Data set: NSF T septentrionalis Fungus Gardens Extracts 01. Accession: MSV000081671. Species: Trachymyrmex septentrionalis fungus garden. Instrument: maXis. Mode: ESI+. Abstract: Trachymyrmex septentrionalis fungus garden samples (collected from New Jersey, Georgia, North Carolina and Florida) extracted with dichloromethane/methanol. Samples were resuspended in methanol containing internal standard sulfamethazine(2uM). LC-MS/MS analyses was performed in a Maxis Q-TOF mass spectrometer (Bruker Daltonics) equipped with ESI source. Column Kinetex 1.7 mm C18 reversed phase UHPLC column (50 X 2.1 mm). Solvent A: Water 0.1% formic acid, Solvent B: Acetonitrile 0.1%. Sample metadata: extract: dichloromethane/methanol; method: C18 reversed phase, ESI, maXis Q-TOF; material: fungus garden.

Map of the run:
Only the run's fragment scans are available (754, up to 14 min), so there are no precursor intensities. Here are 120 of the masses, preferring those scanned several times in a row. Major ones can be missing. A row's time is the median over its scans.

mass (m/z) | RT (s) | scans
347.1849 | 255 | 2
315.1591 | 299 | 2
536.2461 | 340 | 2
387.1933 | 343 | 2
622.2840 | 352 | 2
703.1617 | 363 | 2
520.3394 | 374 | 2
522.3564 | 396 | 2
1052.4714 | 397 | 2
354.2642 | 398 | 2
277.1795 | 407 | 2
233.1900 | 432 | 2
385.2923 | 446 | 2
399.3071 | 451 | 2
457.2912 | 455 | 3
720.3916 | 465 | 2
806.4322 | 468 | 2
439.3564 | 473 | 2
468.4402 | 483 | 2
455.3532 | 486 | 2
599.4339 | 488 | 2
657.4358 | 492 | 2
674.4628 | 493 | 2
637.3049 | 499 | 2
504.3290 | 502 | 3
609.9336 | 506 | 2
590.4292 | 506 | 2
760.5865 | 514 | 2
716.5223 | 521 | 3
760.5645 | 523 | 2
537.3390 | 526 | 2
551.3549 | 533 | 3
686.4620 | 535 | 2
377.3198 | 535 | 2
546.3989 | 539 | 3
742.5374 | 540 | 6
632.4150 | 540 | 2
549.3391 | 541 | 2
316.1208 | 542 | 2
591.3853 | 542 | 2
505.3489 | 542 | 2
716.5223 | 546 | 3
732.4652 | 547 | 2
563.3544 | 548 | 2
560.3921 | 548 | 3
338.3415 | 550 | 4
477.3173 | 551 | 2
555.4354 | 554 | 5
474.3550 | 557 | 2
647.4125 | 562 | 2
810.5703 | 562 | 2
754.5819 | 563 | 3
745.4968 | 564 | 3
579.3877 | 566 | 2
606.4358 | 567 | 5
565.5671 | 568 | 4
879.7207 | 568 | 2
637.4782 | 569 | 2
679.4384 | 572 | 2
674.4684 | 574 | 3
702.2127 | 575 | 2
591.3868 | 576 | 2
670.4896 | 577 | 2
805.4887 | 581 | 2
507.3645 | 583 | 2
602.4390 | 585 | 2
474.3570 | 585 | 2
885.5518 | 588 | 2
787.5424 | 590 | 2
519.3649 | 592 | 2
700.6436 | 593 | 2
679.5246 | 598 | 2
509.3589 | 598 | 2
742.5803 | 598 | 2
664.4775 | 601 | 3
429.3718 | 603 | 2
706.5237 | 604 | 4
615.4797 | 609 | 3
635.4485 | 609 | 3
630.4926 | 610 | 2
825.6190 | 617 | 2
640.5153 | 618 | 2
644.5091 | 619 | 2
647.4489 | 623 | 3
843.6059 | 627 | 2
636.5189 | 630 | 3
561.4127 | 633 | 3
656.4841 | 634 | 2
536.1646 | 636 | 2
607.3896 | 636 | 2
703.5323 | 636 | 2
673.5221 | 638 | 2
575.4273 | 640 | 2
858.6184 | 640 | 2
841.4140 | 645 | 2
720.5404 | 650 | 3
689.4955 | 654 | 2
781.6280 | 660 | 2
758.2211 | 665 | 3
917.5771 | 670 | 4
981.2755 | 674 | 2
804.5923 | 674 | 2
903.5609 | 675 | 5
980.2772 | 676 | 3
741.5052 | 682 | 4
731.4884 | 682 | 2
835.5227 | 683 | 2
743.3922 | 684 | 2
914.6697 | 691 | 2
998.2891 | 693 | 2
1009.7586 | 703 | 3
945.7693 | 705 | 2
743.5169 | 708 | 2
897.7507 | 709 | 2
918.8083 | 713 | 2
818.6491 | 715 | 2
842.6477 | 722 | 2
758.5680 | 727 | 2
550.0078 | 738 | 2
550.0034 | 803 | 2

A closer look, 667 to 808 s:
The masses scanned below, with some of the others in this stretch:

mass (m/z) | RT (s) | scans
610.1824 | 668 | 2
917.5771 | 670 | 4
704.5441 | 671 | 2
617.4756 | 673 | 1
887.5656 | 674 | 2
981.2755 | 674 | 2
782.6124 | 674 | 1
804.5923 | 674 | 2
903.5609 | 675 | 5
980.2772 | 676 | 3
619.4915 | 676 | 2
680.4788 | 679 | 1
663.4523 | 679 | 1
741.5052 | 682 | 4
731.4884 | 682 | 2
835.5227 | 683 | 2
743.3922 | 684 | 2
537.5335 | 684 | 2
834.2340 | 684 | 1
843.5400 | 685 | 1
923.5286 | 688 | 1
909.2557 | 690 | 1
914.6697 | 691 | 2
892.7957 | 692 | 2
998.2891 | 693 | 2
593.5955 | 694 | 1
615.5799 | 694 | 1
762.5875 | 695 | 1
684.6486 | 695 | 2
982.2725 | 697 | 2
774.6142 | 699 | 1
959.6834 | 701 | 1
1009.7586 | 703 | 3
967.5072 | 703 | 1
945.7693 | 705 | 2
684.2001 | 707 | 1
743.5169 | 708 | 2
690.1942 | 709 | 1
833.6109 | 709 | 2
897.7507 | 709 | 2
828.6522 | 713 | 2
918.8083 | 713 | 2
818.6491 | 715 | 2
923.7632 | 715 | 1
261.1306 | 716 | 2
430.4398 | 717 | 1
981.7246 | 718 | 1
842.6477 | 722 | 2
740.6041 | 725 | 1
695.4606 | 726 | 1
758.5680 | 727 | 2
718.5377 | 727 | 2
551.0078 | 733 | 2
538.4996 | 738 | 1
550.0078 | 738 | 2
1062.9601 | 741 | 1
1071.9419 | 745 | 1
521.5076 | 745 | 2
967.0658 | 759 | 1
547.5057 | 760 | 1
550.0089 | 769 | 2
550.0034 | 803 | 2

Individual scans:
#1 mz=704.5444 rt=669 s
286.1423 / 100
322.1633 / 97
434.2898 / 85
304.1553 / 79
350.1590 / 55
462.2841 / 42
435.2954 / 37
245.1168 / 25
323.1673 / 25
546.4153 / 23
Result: Ranked ion formulas (unconfirmed): C42H74NO7+ 0.84. The first would be C42H73NO7 as [M+H]+. Assuming C42H74NO7+: peaks explained: 546.4153 C33H56NO5+, 462.2841 C26H40NO6+, 434.2898 C25H40NO5+, 350.1590 C18H24NO6+, 322.1633 C17H24NO5+, 304.1553 C17H22NO4+, 286.1423 C17H20NO3+, 245.1168 C15H17O3+.

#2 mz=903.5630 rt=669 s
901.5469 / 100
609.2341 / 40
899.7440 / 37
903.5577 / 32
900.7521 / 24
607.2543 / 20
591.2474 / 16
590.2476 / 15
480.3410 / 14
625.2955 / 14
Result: Best ion formula, uncertain: C55H75N4O7+. A better scan would help confirm this.

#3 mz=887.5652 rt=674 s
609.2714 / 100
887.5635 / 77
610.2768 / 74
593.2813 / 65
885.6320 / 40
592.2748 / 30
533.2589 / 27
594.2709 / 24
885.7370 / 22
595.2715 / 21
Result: Best ion formula, uncertain: C55H75N4O6+.

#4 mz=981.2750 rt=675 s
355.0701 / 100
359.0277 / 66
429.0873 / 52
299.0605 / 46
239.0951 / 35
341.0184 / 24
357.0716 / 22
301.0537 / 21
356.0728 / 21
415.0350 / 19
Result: Likely siloxane background ion. A better scan would help confirm this.

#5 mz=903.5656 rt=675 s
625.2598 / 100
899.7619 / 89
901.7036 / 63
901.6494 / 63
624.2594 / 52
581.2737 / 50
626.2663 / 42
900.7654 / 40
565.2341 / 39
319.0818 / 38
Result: Best ion formula, uncertain: C55H75N4O7+. A better scan would help confirm this.

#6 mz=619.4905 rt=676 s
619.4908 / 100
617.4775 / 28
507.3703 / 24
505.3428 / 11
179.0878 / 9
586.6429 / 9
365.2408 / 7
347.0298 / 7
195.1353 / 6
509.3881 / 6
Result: Best ion formula, uncertain: C38H67O6+. A better scan would help confirm this.

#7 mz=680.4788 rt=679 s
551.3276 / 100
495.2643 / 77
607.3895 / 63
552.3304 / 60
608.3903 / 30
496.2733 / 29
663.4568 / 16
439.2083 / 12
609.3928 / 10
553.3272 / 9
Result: Likely Tris(2,4-di-tert-butylphenyl)phosphate, CC(C)(C)c1ccc(OP(=O)(Oc2ccc(C(C)(C)C)cc2C(C)(C)C)Oc2ccc(C(C)(C)C)cc2C(C)(C)C)c(C(C)(C)C)c1 (C42H63O4P, [M+NH4]+). Class: Organic phosphoric acids and derivatives.
Peak assignments: 495.2643 C30H40O4P+; 496.2733 C30H41O4P+•; 551.3276 C34H48O4P+; 607.3895 C38H56O4P+ loss of C4H11N
Possible structures for C42H63O4P [M+NH4]+ (probability): Tris(2,4-di-tert-butylphenyl)phosphate, CC(C)(C)c1ccc(OP(=O)(Oc2ccc(C(C)(C)C)cc2C(C)(C)C)Oc2ccc(C(C)(C)C)cc2C(C)(C)C)c(C(C)(C)C)c1, p=0.79; none of these, p=0.21

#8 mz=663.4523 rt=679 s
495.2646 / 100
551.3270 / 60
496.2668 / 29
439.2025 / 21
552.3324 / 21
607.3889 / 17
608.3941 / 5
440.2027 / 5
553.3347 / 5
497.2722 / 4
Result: Comes out with scan 7, and the two masses fit one molecule, C42H63O4P, as [M+NH4]+ there and [M+H]+ here. Level 2: Tris(2,4-di-tert-butylphenyl)phosphate | C42H63O4P | [M+H]+ | CC(C)(C)c1ccc(OP(=O)(Oc2ccc(C(C)(C)C)cc2C(C)(C)C)Oc2ccc(C(C)(C)C)cc2C(C)(C)C)c(C(C)(C)C)c1 Isomers are not excluded. (Organic acids and derivatives / Organic phosphoric acids and derivatives).
Peak assignments: 439.2025 C26H32O4P+; 495.2646 C30H40O4P+; 551.3270 C34H48O4P+; 607.3889 C38H56O4P+ loss of C4H8

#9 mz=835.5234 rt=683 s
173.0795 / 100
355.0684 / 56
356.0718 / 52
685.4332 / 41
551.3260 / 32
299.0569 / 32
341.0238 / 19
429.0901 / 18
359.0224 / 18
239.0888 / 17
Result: Likely siloxane background ion. A better scan would help confirm this.

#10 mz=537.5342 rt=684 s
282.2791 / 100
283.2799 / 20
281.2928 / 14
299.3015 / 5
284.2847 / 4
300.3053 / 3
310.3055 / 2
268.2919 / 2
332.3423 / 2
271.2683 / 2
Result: Tentatively N-[2-(hexadecanoylamino)ethyl]hexadecanamide, CCCCCCCCCCCCCCCC(=O)NCCNC(=O)CCCCCCCCCCCCCCC or a related isomer (C34H68N2O2, [M+H]+). Class: Fatty Acyls. A better scan would help confirm this.
Peak assignments: 282.2791 C18H36NO+

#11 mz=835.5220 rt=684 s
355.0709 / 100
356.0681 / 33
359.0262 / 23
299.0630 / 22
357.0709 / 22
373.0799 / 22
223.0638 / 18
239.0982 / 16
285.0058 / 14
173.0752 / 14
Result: Likely siloxane background ion. A better scan would help confirm this.

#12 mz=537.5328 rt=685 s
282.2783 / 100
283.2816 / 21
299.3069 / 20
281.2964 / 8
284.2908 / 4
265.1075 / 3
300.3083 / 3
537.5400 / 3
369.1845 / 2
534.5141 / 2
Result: Tentatively N-[2-(hexadecanoylamino)ethyl]hexadecanamide, CCCCCCCCCCCCCCCC(=O)NCCNC(=O)CCCCCCCCCCCCCCC or a related isomer (C34H68N2O2, [M+H]+). A better scan would help confirm this.
Peak assignments: 282.2783 C18H36NO+; 537.5400 C34H69N2O2+ (precursor)

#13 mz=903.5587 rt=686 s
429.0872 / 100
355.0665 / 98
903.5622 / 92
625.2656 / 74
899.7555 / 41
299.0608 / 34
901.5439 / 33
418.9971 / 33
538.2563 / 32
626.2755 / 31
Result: Best ion formula, uncertain: C55H75N4O7+. A better scan would help confirm this.
Peak assignments: 355.0665 C16H11N4O6+; 625.2656 C35H37N4O7+; 626.2755 C35H38N4O7+•; 903.5622 C55H75N4O7+ (precursor)

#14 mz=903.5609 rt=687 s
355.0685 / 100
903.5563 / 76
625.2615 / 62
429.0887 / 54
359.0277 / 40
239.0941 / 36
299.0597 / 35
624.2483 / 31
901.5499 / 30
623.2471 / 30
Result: Likely siloxane background ion.

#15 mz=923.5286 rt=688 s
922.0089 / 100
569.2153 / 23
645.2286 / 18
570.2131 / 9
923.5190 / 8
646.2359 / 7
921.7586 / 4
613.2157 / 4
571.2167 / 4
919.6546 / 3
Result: Best ion formula, uncertain: C55H72N4NaO7+. A better scan would help confirm this. Much of the strong signal is not assigned to this ion.

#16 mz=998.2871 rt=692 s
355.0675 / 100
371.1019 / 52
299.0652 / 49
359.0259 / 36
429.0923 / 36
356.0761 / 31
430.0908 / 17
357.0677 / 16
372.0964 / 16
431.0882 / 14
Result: Likely siloxane background ion.

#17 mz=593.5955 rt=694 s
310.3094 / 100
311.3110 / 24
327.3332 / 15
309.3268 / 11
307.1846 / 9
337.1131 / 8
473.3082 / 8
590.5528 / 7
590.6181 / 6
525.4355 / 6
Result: Likely formula C38H76N2O2 ([M+H]+, ion C38H77N2O2+). A better scan would help confirm this.
Peak assignments: 309.3268 C20H41N2+; 310.3094 C20H40NO+
Possible structures for C38H76N2O2 [M+H]+ (probability): CCCCCCCCCCCCCCCCCC(=O)NCCNC(=O)CCCCCCCCCCCCCCCCC, p=0.41; CC(C)CCCCCCCCCCCCCCC(=O)NCCNC(=O)CCCCCCCCCCCCCCC(C)C, p=0.07; none of these, p=0.52

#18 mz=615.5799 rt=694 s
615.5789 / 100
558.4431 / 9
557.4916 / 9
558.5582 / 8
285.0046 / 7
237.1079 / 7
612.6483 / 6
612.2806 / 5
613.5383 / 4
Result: Best ion formula, uncertain: C38H76N2NaO2+. This ion alone may not settle the call.

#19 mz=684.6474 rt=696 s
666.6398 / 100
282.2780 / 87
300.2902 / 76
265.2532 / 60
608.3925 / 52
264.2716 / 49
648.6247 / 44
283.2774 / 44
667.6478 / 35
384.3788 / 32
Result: Likely formula C42H85NO5 ([M+H]+, ion C42H86NO5+).

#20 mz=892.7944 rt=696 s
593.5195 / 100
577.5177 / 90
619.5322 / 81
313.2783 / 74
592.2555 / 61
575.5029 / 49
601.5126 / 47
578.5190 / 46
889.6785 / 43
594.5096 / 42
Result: Best ion formula, uncertain: C55H106NO7+.

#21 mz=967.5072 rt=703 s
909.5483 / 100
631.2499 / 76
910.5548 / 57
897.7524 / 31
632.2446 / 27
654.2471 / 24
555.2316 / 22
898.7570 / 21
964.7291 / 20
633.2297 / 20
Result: Unassigned.

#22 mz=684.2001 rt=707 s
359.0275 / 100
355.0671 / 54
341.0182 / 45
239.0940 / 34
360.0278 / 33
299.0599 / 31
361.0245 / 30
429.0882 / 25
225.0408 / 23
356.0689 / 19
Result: Likely siloxane background ion.

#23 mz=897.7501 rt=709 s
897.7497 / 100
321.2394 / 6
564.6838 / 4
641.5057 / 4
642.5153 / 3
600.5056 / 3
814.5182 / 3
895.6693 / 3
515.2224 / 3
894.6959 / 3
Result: Best ion formula, uncertain: C55H102NaO7+. A better scan would help confirm this.

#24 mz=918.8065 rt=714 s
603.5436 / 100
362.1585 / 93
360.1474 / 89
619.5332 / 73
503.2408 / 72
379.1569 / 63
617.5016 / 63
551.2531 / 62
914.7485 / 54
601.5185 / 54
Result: Best ion formula, uncertain: C57H106NO7+. What was isolated is the M+2 isotope of that ion.

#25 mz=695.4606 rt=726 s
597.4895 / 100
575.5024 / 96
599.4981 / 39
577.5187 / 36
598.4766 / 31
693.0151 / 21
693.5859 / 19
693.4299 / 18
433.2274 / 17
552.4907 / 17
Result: Best ion formula, uncertain: C37H69NaO8P+.

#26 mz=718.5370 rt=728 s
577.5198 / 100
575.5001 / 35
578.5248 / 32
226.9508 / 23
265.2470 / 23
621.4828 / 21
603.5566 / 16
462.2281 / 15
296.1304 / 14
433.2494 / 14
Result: The ion is C39H77NO8P+.

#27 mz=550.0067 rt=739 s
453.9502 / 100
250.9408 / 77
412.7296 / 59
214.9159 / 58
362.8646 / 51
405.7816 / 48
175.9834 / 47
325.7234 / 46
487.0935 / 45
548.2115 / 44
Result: Likely inorganic or metal-containing ion.

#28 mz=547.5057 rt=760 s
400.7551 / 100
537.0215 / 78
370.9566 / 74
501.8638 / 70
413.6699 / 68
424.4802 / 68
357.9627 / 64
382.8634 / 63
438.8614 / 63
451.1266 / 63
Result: Likely inorganic or metal-containing ion.

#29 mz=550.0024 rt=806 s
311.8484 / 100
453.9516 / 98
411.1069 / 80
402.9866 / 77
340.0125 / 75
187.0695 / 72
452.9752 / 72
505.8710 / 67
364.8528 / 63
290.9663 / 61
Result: Likely inorganic or metal-containing ion.

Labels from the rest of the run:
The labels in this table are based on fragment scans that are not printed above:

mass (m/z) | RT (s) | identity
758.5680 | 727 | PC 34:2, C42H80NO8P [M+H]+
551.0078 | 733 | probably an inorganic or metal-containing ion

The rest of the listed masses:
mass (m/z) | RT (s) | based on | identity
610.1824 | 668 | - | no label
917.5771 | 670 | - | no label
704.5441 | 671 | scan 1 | no label
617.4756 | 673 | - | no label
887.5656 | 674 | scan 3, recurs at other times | tentatively C55H75N4O6+ (perhaps background, or a peak's tail)
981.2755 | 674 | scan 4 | probably a siloxane background ion
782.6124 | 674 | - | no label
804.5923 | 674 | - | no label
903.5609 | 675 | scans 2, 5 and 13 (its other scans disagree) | tentatively C55H75N4O7+
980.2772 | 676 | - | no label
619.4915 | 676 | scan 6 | tentatively C38H67O6+
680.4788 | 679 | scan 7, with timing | probably [M+NH4]+ of the molecule that gives 663.4523 (putatively Tris(2,4-di-tert-butylphenyl)phosphate), usually a lab contaminant
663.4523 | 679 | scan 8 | putatively Tris(2,4-di-tert-butylphenyl)phosphate, C42H63O4P [M+H]+, usually a lab contaminant
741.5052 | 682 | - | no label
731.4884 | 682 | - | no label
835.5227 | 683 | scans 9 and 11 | probably a siloxane background ion
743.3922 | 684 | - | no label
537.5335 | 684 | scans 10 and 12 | tentatively N-[2-(hexadecanoylamino)ethyl]hexadecanamide or an isomer, C34H68N2O2 [M+H]+, usually a lab contaminant
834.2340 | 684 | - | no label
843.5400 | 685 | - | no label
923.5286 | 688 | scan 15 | tentatively C55H72N4NaO7+ (the spectrum may be mixed)
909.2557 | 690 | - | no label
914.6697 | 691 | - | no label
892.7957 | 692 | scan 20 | tentatively C55H106NO7+
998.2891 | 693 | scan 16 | probably a siloxane background ion
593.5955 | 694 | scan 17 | probably C38H76N2O2 [M+H]+
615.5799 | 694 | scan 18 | tentatively C38H76N2NaO2+
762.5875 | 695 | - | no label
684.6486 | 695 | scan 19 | probably C42H85NO5 [M+H]+
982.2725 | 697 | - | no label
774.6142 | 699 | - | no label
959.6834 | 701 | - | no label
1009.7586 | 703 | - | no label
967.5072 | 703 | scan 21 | no label
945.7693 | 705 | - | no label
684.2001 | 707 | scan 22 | probably a siloxane background ion
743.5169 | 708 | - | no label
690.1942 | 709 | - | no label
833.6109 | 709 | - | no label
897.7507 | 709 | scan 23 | tentatively C55H102NaO7+
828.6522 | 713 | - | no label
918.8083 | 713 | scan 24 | perhaps an isotope peak of C57H106NO7+
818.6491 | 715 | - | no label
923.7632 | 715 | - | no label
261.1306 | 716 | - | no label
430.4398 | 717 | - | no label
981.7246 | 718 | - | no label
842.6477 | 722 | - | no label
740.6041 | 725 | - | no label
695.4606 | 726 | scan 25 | tentatively C37H69NaO8P+
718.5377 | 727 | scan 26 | probably C39H77NO8P+
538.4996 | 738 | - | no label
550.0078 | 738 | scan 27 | probably an inorganic or metal-containing ion
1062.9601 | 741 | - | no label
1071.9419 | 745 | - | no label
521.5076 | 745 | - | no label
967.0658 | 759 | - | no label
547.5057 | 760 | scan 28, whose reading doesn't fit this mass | no label
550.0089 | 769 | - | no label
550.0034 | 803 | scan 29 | probably an inorganic or metal-containing ion

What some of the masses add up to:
- At 679 s, 2 masses probably come from one molecule, putatively Tris(2,4-di-tert-butylphenyl)phosphate (C42H63O4P), usually a lab contaminant: 663.4523 [M+H]+ and 680.4788 [M+NH4]+.